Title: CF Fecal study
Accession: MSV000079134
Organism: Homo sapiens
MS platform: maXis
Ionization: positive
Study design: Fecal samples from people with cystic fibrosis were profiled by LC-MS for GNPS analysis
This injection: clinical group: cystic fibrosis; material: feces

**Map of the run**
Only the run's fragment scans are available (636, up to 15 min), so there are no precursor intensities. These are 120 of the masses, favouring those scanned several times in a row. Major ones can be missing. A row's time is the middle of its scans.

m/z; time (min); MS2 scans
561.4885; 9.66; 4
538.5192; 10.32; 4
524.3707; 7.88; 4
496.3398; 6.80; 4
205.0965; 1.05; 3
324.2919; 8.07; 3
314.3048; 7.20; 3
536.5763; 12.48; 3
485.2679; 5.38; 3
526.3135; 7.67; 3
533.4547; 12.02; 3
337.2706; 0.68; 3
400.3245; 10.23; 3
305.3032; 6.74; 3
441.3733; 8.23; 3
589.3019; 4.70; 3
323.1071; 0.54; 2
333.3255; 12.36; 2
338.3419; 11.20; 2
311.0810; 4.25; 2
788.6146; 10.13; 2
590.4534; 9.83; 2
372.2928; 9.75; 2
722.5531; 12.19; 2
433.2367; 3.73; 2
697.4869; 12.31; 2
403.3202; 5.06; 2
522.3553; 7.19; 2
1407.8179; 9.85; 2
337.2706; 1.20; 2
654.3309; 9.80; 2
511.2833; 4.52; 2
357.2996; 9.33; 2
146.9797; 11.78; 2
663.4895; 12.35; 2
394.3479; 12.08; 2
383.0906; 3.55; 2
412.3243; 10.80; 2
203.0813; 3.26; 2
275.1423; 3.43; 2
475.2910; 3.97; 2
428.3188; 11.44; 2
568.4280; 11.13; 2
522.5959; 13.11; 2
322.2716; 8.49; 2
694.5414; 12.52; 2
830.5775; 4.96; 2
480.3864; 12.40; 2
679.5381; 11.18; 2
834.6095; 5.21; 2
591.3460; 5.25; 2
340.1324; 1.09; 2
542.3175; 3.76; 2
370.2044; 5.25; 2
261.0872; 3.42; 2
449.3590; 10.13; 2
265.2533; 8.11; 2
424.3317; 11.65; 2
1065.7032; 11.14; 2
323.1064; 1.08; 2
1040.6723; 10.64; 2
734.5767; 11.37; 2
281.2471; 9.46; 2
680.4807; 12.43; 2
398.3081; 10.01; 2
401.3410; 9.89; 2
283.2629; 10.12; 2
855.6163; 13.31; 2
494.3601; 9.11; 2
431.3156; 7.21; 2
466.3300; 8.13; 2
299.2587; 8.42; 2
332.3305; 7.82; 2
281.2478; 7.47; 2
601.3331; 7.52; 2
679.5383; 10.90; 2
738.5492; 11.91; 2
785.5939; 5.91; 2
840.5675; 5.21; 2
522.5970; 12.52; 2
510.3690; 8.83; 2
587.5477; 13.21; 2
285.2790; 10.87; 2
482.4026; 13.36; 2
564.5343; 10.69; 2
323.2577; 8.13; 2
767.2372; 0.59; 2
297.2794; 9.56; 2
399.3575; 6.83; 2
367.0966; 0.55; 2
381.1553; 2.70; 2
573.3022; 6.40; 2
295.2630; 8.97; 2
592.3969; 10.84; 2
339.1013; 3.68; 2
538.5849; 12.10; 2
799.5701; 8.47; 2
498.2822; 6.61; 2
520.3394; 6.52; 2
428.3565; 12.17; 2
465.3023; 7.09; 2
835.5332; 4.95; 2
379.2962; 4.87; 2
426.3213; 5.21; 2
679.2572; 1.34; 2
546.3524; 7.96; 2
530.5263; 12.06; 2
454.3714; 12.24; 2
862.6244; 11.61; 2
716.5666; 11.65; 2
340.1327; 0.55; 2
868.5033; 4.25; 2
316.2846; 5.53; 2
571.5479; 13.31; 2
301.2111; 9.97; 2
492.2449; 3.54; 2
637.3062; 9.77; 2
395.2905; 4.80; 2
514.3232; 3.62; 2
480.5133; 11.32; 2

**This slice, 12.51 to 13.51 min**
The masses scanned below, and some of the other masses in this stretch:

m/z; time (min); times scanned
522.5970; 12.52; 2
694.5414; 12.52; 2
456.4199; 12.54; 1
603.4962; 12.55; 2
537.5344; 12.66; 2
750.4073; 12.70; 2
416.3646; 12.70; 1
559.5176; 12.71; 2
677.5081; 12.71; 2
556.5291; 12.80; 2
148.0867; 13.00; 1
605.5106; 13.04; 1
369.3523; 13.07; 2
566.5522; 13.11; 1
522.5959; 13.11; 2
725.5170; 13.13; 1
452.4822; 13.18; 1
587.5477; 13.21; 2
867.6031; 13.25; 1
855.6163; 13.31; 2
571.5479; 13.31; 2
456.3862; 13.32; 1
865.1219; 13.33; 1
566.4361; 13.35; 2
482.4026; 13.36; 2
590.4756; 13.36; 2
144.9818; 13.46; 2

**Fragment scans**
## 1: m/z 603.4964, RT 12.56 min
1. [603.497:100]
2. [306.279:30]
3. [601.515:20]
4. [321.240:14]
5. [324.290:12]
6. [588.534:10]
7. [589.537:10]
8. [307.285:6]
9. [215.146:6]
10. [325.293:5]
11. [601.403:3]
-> The ion is C36H68NaO5+. A better scan would help confirm this.

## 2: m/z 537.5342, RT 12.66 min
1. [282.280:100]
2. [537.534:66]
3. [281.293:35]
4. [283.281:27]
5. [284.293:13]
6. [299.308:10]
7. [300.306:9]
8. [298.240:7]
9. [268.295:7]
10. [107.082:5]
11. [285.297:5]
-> Tentative composition C34H69N2O2+. This spectrum alone may not be enough to confirm it. (p = 0.58).
Ranked candidates for C34H68N2O2 [M+H]+:
- N-[2-(hexadecanoylamino)ethyl]hexadecanamide, CCCCCCCCCCCCCCCC(=O)NCCNC(=O)CCCCCCCCCCCCCCC (36%)
- none of these (64%)
Assigned peaks:
- 107.082: C3H11N2O2+
- 281.293: C18H37N2+
- 282.280: C18H36NO+
- 537.534: C34H69N2O2+ (precursor)

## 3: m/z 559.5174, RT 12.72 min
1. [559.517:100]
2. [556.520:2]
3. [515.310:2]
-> Likely inorganic or metal-containing ion. A better scan would help confirm this. (p = 0.78)

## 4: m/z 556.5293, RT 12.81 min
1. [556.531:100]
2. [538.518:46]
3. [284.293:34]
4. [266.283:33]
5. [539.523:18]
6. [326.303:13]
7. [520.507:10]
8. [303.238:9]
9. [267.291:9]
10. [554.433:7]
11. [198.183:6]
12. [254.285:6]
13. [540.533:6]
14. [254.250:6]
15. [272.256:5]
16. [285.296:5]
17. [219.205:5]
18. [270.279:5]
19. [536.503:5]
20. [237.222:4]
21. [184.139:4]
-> Likely the lipid Cer 34:0;O3 (C34H69NO4, [M+H]+). (p = 0.84).
Assigned peaks:
- 254.285: C17H36N+
- 266.283: C18H36N+
- 270.279: C17H36NO+
- 326.303: C20H40NO2+
- 520.507: C34H66NO2+
- 538.518: C34H68NO3+
- 556.531: C34H70NO4+ (precursor)

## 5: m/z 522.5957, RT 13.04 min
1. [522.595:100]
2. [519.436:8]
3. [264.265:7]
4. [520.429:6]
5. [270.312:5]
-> Tentative composition C36H76N+. A better scan would help confirm this.

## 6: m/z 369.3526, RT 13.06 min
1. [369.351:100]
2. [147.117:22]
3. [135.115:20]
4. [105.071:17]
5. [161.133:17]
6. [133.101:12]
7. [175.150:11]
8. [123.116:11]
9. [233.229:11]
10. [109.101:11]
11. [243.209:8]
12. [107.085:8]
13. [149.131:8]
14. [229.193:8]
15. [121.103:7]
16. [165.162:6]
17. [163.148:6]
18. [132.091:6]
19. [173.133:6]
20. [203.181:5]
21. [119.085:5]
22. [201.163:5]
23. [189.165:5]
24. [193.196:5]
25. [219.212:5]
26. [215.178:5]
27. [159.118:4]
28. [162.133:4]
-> The ion is C27H45+. (p = 1.00).
Assigned peaks:
- 107.085: C8H11+
- 109.101: C8H13+
- 119.085: C9H11+
- 123.116: C9H15+
- 133.101: C10H13+
- 147.117: C11H15+
- 149.131: C11H17+
- 161.133: C12H17+
- 163.148: C12H19+
- 193.196: C14H25+
- 201.163: C15H21+
- 243.209: C18H27+
- 369.351: C27H45+ (precursor)

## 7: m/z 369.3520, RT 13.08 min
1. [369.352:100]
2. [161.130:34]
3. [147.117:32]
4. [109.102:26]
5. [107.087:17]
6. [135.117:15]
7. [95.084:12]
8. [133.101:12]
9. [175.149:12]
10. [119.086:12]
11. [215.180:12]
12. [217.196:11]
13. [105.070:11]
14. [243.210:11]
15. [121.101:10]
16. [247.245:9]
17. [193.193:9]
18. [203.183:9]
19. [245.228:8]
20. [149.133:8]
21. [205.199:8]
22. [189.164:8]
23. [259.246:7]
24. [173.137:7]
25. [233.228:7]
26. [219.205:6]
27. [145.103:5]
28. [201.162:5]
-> The ion is C27H45+. A better scan would help confirm this.

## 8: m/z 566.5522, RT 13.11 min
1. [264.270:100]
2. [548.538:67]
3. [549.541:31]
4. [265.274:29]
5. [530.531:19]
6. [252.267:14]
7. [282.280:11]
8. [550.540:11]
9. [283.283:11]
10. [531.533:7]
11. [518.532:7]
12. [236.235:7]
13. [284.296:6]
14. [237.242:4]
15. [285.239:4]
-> Lipid: Cer 18:1;O2/18:0 (C36H71NO3, [M+H]+).
Assigned peaks:
- 252.267: C17H34N+
- 530.531: C36H68NO+
- 548.538: C36H70NO2+

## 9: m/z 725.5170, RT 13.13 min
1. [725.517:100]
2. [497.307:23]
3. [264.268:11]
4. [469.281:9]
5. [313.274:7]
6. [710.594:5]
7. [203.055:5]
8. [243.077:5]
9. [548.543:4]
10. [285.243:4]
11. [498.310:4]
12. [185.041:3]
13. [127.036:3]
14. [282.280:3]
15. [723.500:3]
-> Tentative composition C39H74NaO10+. (p = 0.67).
Assigned peaks:
- 127.036: C4H8NaO3+
- 203.055: C8H11O6+
- 285.243: C17H33O3+
- 313.274: C19H37O3+
- 497.307: C25H46NaO8+
- 725.517: C39H74NaO10+ (precursor)

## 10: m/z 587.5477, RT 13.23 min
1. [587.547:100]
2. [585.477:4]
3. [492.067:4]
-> The ion is C36H72N2NaO2+. Another ion of the same compound would help confirm this.

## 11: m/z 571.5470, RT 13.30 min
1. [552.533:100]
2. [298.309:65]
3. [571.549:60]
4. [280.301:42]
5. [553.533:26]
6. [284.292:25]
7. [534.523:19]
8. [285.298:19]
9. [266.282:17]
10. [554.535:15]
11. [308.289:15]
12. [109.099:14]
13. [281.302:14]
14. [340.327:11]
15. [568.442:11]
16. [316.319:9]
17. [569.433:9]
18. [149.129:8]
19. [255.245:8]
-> The ion is C35H72NO4+. The selected precursor is its M+1 isotope peak.

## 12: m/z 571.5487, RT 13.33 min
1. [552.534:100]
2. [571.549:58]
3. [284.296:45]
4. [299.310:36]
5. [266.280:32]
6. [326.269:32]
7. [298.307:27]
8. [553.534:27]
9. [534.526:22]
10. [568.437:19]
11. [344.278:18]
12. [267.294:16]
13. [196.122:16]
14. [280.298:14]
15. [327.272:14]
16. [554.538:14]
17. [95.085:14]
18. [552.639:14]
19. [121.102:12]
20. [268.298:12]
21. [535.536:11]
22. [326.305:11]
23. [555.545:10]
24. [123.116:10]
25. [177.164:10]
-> The ion is C35H72NO4+. The selected precursor is its M+1 isotope peak.

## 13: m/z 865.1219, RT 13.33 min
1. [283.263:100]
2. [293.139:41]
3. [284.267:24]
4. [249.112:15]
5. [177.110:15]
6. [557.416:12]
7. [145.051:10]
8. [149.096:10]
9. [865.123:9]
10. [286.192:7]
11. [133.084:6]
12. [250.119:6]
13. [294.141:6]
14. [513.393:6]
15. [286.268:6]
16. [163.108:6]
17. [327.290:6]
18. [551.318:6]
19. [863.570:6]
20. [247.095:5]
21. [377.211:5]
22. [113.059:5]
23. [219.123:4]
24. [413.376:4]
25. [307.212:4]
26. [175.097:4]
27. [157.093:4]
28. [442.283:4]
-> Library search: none. No confident formula. Fragments with one fitting formula: 149.096 C10H13O+, 145.051 C7H5N4+.

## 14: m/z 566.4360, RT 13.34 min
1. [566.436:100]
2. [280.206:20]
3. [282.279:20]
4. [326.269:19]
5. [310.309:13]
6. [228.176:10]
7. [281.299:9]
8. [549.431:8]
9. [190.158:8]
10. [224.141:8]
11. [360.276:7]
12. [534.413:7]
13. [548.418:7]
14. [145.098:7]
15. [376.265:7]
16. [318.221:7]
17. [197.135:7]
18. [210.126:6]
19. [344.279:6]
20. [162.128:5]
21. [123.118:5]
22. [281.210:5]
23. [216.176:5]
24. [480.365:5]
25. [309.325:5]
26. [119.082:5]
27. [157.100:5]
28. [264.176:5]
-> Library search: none. No confident formula. Fragments with one fitting formula: 162.128 C11H16N+.

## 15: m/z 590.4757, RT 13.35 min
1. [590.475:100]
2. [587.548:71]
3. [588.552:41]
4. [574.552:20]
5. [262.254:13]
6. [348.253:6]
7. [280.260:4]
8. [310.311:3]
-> Tentative composition C34H65NNaO5+. Some main peaks are unassigned, so the spectrum may be mixed.

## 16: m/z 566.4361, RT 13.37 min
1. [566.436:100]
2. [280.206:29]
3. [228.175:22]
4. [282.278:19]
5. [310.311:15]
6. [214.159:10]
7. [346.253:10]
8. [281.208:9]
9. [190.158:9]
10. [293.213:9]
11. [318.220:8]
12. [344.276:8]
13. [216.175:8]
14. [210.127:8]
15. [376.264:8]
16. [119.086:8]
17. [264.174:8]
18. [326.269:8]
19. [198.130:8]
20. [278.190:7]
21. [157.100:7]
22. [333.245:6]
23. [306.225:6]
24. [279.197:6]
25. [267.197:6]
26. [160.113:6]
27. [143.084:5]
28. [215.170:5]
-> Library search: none. No confident formula. Fragments with one fitting formula: 119.086 C9H11+.

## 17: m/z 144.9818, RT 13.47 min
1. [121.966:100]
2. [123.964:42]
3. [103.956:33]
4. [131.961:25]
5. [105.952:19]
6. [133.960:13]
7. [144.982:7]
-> Likely inorganic or metal-containing ion. (p = 0.80)

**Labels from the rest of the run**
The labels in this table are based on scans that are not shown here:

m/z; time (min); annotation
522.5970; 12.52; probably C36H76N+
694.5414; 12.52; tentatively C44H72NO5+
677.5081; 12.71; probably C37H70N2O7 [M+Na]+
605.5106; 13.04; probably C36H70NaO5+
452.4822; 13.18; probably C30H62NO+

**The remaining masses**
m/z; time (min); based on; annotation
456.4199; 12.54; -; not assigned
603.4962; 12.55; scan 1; probably C36H68NaO5+
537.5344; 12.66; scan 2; tentatively C34H69N2O2+
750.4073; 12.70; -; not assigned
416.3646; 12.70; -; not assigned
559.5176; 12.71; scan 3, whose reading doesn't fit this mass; not assigned
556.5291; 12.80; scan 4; likely Cer 34:0;O3, C34H69NO4 [M+H]+
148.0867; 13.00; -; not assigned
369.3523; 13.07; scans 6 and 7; C27H45+
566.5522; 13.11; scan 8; Cer 18:1;O2/18:0, C36H71NO3 [M+H]+
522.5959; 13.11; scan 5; tentatively C36H76N+
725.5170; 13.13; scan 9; tentatively C39H74NaO10+
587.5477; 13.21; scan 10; probably C36H72N2NaO2+
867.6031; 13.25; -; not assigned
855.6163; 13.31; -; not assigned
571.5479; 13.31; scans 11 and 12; perhaps an isotope peak of C35H72NO4+
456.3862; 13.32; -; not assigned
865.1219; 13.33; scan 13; not assigned
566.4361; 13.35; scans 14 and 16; not assigned
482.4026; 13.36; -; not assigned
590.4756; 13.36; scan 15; tentatively C34H65NNaO5+ (the spectrum may be mixed)
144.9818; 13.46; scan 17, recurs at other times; probably an inorganic or metal-containing ion (perhaps background, or a peak's tail)